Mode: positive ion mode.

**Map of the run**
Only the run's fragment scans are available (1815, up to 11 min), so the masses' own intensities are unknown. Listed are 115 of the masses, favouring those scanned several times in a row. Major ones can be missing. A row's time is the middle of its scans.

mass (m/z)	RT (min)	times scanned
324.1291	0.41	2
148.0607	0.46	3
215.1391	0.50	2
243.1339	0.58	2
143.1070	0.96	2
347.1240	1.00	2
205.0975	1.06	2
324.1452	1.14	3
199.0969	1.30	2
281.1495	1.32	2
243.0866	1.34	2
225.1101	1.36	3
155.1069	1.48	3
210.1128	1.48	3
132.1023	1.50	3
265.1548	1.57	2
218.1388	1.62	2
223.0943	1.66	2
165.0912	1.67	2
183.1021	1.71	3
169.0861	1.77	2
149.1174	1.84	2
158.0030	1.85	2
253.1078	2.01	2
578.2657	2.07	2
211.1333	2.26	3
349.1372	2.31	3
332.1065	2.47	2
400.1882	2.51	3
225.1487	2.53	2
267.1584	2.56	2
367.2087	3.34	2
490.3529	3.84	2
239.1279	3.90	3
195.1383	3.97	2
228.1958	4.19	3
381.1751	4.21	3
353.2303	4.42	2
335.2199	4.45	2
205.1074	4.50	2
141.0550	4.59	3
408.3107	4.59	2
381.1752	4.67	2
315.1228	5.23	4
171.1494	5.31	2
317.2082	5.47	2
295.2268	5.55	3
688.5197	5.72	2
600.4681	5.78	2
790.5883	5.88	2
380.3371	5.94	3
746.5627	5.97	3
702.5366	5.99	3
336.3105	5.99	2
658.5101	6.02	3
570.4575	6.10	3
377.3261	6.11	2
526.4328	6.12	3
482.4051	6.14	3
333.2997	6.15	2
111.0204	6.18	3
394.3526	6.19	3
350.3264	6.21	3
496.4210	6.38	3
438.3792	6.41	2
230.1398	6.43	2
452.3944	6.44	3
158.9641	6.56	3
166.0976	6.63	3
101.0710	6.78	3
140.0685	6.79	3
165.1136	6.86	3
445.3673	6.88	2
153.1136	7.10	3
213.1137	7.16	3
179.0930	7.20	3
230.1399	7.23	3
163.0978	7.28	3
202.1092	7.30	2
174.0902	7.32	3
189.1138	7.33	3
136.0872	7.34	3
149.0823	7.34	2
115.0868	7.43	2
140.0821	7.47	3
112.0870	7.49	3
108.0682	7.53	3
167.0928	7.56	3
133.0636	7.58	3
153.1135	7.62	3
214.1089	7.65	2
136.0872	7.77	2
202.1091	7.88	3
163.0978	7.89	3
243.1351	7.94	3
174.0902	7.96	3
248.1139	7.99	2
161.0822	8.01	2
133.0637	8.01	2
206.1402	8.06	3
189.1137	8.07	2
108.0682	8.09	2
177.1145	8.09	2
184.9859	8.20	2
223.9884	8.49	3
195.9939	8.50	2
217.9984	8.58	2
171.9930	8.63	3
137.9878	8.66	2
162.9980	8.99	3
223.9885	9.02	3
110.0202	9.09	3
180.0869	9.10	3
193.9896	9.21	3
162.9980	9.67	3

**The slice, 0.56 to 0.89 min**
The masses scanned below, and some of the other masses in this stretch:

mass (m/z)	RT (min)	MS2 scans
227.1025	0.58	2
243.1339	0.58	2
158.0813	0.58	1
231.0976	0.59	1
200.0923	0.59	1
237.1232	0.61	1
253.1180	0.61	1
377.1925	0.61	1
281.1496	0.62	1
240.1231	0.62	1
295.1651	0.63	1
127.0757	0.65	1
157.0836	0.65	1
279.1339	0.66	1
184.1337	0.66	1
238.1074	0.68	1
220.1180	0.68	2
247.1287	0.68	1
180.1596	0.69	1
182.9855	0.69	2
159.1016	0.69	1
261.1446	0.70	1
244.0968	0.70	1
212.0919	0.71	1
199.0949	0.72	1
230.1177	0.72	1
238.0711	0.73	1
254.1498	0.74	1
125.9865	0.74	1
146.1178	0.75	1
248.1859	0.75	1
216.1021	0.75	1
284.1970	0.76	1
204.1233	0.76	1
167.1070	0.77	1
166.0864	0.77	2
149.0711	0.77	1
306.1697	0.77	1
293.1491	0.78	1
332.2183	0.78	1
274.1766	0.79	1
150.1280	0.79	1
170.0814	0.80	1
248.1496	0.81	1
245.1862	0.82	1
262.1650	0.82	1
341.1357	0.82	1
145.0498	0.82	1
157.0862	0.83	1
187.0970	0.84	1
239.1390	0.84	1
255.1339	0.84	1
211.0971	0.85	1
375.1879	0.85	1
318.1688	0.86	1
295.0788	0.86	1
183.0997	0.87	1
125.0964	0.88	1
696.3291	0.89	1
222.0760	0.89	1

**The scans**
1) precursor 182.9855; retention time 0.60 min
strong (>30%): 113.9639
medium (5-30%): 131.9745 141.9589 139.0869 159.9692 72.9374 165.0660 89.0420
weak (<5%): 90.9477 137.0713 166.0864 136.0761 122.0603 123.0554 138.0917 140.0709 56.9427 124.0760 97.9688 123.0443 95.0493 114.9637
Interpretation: Likely inorganic or metal-containing ion. Confidence 0.80.

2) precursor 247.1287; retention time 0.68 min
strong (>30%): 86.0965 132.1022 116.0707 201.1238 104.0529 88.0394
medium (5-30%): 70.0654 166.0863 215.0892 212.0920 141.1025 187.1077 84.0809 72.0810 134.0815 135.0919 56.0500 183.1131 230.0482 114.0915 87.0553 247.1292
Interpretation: Tentatively Asp-Ile, CCC(C)C(NC(=O)C(N)CC(=O)O)C(=O)O or a related isomer (C10H18N2O5, [M+H]+). Confidence 0.60. Likely class: Carboxylic acids and derivatives.
Peak formulas, by exact mass:
- 247.1292 C10H19N2O5+ precursor
- 212.0920 C10H14NO4+ (loss of H2O + NH3)
- 201.1238 C9H17N2O3+ (loss of CH2O2)
- 187.1077 C8H15N2O3+ (loss of C2H4O2)
- 183.1131 C9H15N2O2+ (loss of CH2O2 + H2O)
- 166.0863 C9H12NO2+
- 141.1025 C7H13N2O+
- 135.0919 C8H11N2+
- 134.0815 C5H12NO3+
- 132.1022 C6H14NO2+
- 116.0707 C5H10NO2+
- 114.0915 C6H12NO+
- 88.0394 C3H6NO2+
- 87.0553 C3H7N2O+
- 86.0965 C5H12N+
- 84.0809 C5H10N+
- 72.0810 C4H10N+
- 70.0654 C4H8N+
- 56.0500 C3H6N+

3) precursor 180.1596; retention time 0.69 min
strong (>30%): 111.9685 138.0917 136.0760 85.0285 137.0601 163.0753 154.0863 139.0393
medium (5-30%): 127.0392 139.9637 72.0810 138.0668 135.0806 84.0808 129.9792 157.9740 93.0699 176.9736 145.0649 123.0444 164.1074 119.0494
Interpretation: Unassigned.

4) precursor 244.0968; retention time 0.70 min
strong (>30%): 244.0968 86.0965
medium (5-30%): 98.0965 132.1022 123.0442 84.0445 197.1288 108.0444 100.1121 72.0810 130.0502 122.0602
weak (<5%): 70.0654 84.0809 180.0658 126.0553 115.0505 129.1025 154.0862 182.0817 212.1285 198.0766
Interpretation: Ion C14H14NO3+, likely [M+H]+ of C14H13NO3; structure open.

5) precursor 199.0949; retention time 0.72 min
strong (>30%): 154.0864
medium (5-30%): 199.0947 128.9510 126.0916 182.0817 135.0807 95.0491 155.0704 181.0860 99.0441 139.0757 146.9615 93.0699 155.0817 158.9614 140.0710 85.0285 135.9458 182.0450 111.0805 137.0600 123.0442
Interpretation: By mass alone: 155.0817 C7H11N2O2+, 155.0704 C8H11O3+, 154.0864 C8H12NO2+, 140.0710 C7H10NO2+, 139.0757 C8H11O2+, 137.0600 C8H9O2+, 135.0807 C9H11O+, 126.0916 C7H12NO+, 123.0442 C7H7O2+, 111.0805 C7H11O+, 99.0441 C5H7O2+, 95.0491 C6H7O+, 93.0699 C7H9+, 85.0285 C4H5O2+.

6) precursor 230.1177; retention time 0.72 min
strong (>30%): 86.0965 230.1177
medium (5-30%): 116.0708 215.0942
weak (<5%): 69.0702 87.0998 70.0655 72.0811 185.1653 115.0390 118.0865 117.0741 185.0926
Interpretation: Ion C14H16NO2+, likely [M+H]+ of C14H15NO2; structure open.

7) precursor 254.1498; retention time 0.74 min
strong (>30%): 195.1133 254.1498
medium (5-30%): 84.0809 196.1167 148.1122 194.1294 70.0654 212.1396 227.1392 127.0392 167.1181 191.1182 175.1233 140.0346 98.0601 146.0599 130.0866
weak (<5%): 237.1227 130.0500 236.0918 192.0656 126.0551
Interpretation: Ion formula probably C12H20N3O3+. Confidence 0.72.
Peak formulas, by exact mass:
- 254.1498 C12H20N3O3+ precursor
- 227.1392 C11H19N2O3+ (loss of HCN)
- 212.1396 C10H18N3O2+ (loss of C2H2O)
- 195.1133 C10H15N2O2+ (loss of C2H5NO)
- 194.1294 C10H16N3O+ (loss of C2H4O2)
- 191.1182 C11H15N2O+ (loss of CH5NO2)
- 175.1233 C11H15N2+ (loss of CH5NO3)
- 167.1181 C9H15N2O+ (loss of C3H5NO2)
- 148.1122 C10H14N+
- 146.0599 C9H8NO+
- 140.0346 C6H6NO3+
- 130.0866 C6H12NO2+
- 130.0500 C5H8NO3+
- 127.0392 C6H7O3+
- 98.0601 C5H8NO+
- 84.0809 C5H10N+
- 70.0654 C4H8N+

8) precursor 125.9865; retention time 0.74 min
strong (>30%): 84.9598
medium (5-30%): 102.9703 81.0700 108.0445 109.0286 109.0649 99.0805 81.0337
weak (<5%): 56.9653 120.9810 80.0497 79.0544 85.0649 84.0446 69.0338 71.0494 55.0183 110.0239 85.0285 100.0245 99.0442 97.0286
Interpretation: Probably not a sample metabolite as such: calcium adduct ion, CaC3H4NO2+. Confidence 0.65.

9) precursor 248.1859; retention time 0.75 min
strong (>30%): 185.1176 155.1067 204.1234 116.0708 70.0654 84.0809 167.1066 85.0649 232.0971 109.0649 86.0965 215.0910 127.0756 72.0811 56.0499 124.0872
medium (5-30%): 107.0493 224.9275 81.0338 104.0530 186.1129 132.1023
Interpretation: Ion formula probably C12H26NO4+. Confidence 0.68.
Ranked candidates for C12H22O4 [M+NH4]+:
- 9-O-ethyl 1-O-methyl nonanedioate, CCOC(=O)CCCCCCCC(=O)OC 0.14
- 10-ethoxy-10-oxodecanoic acid, CCOC(=O)CCCCCCCCC(=O)O 0.05
- something else 0.81
Peak formulas, by exact mass:
- 204.1234 C9H18NO4+ (loss of C3H8)
- 186.1129 C9H16NO3+
- 185.1176 C10H17O3+
- 167.1066 C10H15O2+
- 155.1067 C9H15O2+
- 132.1023 C6H14NO2+
- 127.0756 C7H11O2+
- 116.0708 C5H10NO2+
- 109.0649 C7H9O+
- 107.0493 C7H7O+
- 86.0965 C5H12N+
- 85.0649 C5H9O+
- 84.0809 C5H10N+
- 81.0338 C5H5O+
- 72.0811 C4H10N+
- 70.0654 C4H8N+
- 56.0499 C3H6N+

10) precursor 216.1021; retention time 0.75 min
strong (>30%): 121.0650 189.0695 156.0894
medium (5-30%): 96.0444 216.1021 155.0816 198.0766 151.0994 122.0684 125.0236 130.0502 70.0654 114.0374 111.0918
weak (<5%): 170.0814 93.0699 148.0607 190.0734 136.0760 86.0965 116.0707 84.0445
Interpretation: Ion formula C13H14NO2+; adduct and structure open. A better scan would help confirm this. Some main peaks are unassigned, so the spectrum may be mixed.

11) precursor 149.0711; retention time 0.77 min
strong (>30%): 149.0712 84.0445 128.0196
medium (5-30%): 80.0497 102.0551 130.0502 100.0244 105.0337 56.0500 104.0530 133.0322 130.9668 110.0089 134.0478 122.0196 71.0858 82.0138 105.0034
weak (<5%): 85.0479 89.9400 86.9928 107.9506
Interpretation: Ion formula probably C8H9N2O+. This spectrum alone may not be enough to confirm it.

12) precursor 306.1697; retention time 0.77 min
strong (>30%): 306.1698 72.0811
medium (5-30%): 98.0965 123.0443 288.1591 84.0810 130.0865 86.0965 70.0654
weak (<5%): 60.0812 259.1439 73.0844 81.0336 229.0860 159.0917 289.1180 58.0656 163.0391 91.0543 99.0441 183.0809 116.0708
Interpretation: Ion formula probably C17H24NO4+. A better scan would help confirm this. Confidence 0.86.
Peak formulas, by exact mass:
- 306.1698 C17H24NO4+ precursor
- 288.1591 C17H22NO3+ (loss of H2O)
- 229.0860 C14H13O3+
- 163.0391 C9H7O3+
- 130.0865 C6H12NO2+
- 123.0443 C7H7O2+
- 116.0708 C5H10NO2+
- 99.0441 C5H7O2+
- 98.0965 C6H12N+
- 91.0543 C7H7+
- 86.0965 C5H12N+
- 84.0810 C5H10N+
- 81.0336 C5H5O+
- 72.0811 C4H10N+
- 70.0654 C4H8N+
- 60.0812 C3H10N+
- 58.0656 C3H8N+

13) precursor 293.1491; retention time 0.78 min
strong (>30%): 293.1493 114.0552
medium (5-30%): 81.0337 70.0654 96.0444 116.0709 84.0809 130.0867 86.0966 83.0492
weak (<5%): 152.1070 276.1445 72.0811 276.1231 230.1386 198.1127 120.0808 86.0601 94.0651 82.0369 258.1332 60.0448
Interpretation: Ion C15H21N2O4+, likely [M+H]+ of C15H20N2O4; structure open. A better scan would help confirm this. Confidence 0.73.
Peak formulas, by exact mass:
- 293.1493 C15H21N2O4+ precursor
- 276.1231 C15H18NO4+ (loss of NH3)
- 198.1127 C10H16NO3+ (loss of C5H5NO)
- 152.1070 C9H14NO+
- 130.0867 C6H12NO2+
- 120.0808 C8H10N+
- 116.0709 C5H10NO2+
- 114.0552 C5H8NO2+
- 96.0444 C5H6NO+
- 94.0651 C6H8N+
- 86.0966 C5H12N+
- 86.0601 C4H8NO+
- 84.0809 C5H10N+
- 83.0492 C5H7O+
- 81.0337 C5H5O+
- 72.0811 C4H10N+
- 70.0654 C4H8N+
- 60.0448 C2H6NO+

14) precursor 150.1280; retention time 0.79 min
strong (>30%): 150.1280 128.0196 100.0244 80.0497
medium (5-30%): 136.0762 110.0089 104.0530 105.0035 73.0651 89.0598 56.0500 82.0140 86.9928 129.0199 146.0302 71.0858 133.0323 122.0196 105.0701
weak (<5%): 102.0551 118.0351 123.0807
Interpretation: By mass alone: 105.0701 C8H9+, 80.0497 C5H6N+, 71.0858 C5H11+, 56.0500 C3H6N+.

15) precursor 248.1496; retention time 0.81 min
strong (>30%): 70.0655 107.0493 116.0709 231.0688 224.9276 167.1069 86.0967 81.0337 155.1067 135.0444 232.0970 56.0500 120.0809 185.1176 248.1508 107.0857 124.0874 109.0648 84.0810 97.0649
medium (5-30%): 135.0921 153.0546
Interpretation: Ion formula C11H22NO5+; adduct and structure open. A better scan would help confirm this. Confidence 0.94.
Peak formulas, by exact mass:
- 248.1508 C11H22NO5+ precursor
- 185.1176 C10H17O3+ (loss of CH5NO2)
- 167.1069 C10H15O2+
- 155.1067 C9H15O2+ (loss of C2H7NO3)
- 153.0546 C8H9O3+
- 135.0444 C8H7O2+
- 109.0648 C7H9O+
- 107.0857 C8H11+
- 107.0493 C7H7O+
- 97.0649 C6H9O+
- 81.0337 C5H5O+

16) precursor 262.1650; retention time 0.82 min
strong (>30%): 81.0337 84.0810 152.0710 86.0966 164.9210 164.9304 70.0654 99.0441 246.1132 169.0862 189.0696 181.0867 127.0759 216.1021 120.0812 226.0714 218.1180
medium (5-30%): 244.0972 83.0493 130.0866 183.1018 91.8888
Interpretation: Ion C12H24NO5+, likely [M+H]+ of C12H23NO5; structure open. Confidence 0.70.
Peak formulas, by exact mass:
- 183.1018 C10H15O3+
- 181.0867 C10H13O3+
- 169.0862 C9H13O3+
- 130.0866 C6H12NO2+
- 127.0759 C7H11O2+
- 120.0812 C8H10N+
- 99.0441 C5H7O2+
- 86.0966 C5H12N+
- 84.0810 C5H10N+
- 83.0493 C5H7O+
- 81.0337 C5H5O+
- 70.0654 C4H8N+

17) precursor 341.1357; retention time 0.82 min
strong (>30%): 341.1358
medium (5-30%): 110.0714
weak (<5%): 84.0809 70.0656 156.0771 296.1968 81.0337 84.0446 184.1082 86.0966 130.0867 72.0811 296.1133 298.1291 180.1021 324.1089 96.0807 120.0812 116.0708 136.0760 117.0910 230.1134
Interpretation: Ion formula probably C16H17N6O3+. Confidence 0.59.
Peak formulas, by exact mass:
- 341.1358 C16H17N6O3+ precursor
- 324.1089 C16H14N5O3+ (loss of NH3)
- 180.1021 C10H14NO2+
- 156.0771 C6H10N3O2+
- 136.0760 C8H10NO+
- 130.0867 C6H12NO2+
- 120.0812 C8H10N+
- 116.0708 C5H10NO2+
- 110.0714 C5H8N3+
- 96.0807 C6H10N+
- 84.0809 C5H10N+
- 84.0446 C4H6NO+
- 81.0337 C5H5O+
- 72.0811 C4H10N+
- 70.0656 C4H8N+

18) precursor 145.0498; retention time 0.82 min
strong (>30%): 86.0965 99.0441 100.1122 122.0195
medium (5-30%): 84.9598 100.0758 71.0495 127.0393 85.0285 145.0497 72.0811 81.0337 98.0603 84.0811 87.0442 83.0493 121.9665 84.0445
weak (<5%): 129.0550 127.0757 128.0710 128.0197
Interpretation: Losses from the precursor: H2O to 127.0393, CH2O2 to 99.0441, C2H4O2 to 85.0285, C2H2O3 to 71.0495. By mass alone: 127.0393 C6H7O3+, 99.0441 C5H7O2+, 87.0442 C4H7O2+, 85.0285 C4H5O2+, 84.0445 C4H6NO+, 83.0493 C5H7O+, 81.0337 C5H5O+, 71.0495 C4H7O+.

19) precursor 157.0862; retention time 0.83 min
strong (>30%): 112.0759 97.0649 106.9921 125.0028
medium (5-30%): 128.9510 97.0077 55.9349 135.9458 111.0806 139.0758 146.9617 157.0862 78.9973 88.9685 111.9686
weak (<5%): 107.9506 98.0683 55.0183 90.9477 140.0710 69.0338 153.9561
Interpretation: Ion C8H13O3+, likely [M+H]+ of C8H12O3; structure open. Some main peaks are unassigned, so the spectrum may be mixed.

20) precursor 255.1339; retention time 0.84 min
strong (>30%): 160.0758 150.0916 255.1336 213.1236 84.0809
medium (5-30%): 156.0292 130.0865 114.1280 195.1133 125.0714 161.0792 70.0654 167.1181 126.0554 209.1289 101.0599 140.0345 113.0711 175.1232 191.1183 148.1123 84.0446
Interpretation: Ion C12H19N2O4+, likely [M+H]+ of C12H18N2O4; structure open. Confidence 0.89. Likely class: Carboxylic acids and derivatives. A better scan would help confirm this.
Peak formulas, by exact mass:
- 255.1336 C12H19N2O4+ precursor
- 213.1236 C10H17N2O3+ (loss of C2H2O)
- 209.1289 C11H17N2O2+ (loss of CH2O2)
- 195.1133 C10H15N2O2+ (loss of C2H4O2)
- 191.1183 C11H15N2O+ (loss of CH2O2 + H2O)
- 175.1232 C11H15N2+ (loss of CH4O4)
- 167.1181 C9H15N2O+ (loss of C3H4O3)
- 160.0758 C10H10NO+
- 156.0292 C6H6NO4+ (loss of C6H13N)
- 150.0916 C9H12NO+
- 148.1123 C10H14N+
- 140.0345 C6H6NO3+
- 130.0865 C6H12NO2+
- 126.0554 C6H8NO2+
- 125.0714 C6H9N2O+
- 114.1280 C7H16N+
- 113.0711 C5H9N2O+
- 101.0599 C5H9O2+
- 84.0809 C5H10N+
- 84.0446 C4H6NO+
- 70.0654 C4H8N+

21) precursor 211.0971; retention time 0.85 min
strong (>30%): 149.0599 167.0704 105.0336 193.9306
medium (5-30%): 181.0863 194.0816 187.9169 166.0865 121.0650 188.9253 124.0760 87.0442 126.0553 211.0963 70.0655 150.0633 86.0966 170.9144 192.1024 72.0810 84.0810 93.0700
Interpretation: Losses from the precursor: CH2O to 181.0863. By mass alone: 167.0704 C9H11O3+, 166.0865 C9H12NO2+, 121.0650 C8H9O+, 93.0700 C7H9+, 87.0442 C4H7O2+, 72.0810 C4H10N+, 70.0655 C4H8N+.

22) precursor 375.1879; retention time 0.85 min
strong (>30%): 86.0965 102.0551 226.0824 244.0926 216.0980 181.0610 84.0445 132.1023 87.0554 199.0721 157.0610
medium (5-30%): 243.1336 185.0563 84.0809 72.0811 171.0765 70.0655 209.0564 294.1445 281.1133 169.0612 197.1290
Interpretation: Tentatively Asn-Glu-Ile, CCC(C)C(NC(=O)C(CCC(=O)O)NC(=O)C(N)CC(N)=O)C(=O)O or a related isomer (C15H26N4O7, [M+H]+). Confidence 0.52.
Ranked candidates for C15H26N4O7 [M+H]+:
- Asn-Glu-Ile, CCC(C)C(NC(=O)C(CCC(=O)O)NC(=O)C(N)CC(N)=O)C(=O)O 0.34
- Asn-Glu-Leu, CC(C)CC(NC(=O)C(CCC(=O)O)NC(=O)C(N)CC(N)=O)C(=O)O 0.03
- something else 0.63
Peak formulas, by exact mass:
- 294.1445 C14H20N3O4+
- 281.1133 C13H17N2O5+
- 244.0926 C9H14N3O5+
- 243.1336 C11H19N2O4+
- 226.0824 C9H12N3O4+
- 216.0980 C8H14N3O4+
- 199.0721 C8H11N2O4+
- 197.1290 C10H17N2O2+
- 185.0563 C7H9N2O4+
- 181.0610 C8H9N2O3+
- 171.0765 C7H11N2O3+
- 169.0612 C7H9N2O3+
- 157.0610 C6H9N2O3+
- 132.1023 C6H14NO2+
- 102.0551 C4H8NO2+
- 87.0554 C3H7N2O+
- 86.0965 C5H12N+
- 84.0809 C5H10N+
- 84.0445 C4H6NO+
- 72.0811 C4H10N+
- 70.0655 C4H8N+

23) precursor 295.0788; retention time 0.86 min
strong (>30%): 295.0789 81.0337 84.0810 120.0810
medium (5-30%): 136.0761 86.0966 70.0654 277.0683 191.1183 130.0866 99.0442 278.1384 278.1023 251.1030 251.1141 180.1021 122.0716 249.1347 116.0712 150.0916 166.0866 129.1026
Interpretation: Candidate ion formulas, none certain: C10H19N2O4S2+ 0.37; C10H11N6O5+ 0.25. Losses from the precursor: H2O to 277.0683. By mass alone: 136.0761 C8H10NO+, 130.0866 C6H12NO2+, 129.1026 C6H13N2O+, 122.0716 C6H8N3+, 120.0810 C8H10N+, 116.0712 C5H10NO2+, 99.0442 C5H7O2+, 86.0966 C5H12N+, 84.0810 C5H10N+, 81.0337 C5H5O+, 70.0654 C4H8N+. Commonly read as 136.0761 (tyrosine immonium), 120.0810 (phenylalanine immonium), 86.0966 (leucine or isoleucine immonium), though other structures fit.

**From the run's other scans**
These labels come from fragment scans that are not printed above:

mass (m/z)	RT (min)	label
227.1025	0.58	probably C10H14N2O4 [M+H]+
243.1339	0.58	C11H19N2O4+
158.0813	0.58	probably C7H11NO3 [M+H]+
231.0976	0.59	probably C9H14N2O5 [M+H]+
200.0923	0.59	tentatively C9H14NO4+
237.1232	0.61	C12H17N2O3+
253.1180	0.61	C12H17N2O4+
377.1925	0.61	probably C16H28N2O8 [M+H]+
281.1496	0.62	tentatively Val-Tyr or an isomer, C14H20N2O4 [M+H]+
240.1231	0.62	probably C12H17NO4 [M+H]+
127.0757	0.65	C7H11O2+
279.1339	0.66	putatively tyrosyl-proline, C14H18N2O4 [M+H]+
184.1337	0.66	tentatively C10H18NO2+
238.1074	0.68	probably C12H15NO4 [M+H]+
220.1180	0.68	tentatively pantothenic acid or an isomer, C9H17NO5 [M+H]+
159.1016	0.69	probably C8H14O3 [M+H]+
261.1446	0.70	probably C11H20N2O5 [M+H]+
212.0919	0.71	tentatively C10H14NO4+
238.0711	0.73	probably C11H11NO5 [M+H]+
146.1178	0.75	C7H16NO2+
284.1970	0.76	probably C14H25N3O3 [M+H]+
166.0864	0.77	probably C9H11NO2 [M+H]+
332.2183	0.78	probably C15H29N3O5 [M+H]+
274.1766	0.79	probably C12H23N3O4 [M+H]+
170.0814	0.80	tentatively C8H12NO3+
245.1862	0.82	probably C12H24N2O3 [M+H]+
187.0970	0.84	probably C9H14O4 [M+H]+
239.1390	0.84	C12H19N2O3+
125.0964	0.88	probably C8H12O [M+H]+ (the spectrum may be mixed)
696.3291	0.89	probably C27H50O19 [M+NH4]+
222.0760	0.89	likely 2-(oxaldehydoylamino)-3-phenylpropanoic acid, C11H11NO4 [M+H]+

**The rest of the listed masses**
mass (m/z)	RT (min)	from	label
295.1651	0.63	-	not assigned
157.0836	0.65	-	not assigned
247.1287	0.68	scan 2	tentatively Asp-Ile or an isomer, C10H18N2O5 [M+H]+
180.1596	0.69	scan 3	not assigned
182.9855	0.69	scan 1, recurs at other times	probably an inorganic or metal-containing ion (perhaps background, or a peak's tail)
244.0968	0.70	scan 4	probably C14H13NO3 [M+H]+
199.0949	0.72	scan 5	not assigned
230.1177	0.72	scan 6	probably C14H15NO2 [M+H]+
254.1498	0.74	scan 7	tentatively C12H20N3O3+
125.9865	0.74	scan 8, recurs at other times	probably a calcium adduct ion (perhaps background, or a peak's tail)
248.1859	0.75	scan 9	tentatively C12H26NO4+
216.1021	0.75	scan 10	probably C13H14NO2+ (the spectrum may be mixed)
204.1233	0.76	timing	probably [M+NH4]+ of the molecule that gives 187.0970 (C9H14O4)
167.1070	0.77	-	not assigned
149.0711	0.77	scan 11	tentatively C8H9N2O+
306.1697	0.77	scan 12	tentatively C17H24NO4+
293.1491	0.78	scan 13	probably C15H20N2O4 [M+H]+
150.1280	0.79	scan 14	not assigned
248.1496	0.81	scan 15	probably C11H22NO5+
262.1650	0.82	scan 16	probably C12H23NO5 [M+H]+
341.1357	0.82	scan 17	tentatively C16H17N6O3+
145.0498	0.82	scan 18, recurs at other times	not assigned (perhaps background, or a peak's tail)
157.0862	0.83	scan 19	probably C8H12O3 [M+H]+ (the spectrum may be mixed)
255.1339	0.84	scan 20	probably C12H18N2O4 [M+H]+
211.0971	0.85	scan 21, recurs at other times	not assigned (perhaps background, or a peak's tail)
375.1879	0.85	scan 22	tentatively Asn-Glu-Ile or an isomer, C15H26N4O7 [M+H]+
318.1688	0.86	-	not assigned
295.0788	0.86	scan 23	not assigned
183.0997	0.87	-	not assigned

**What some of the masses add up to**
- At 0.84 min, 2 masses probably come from one molecule, C9H14O4: 187.0970 [M+H]+ and 204.1233 [M+NH4]+.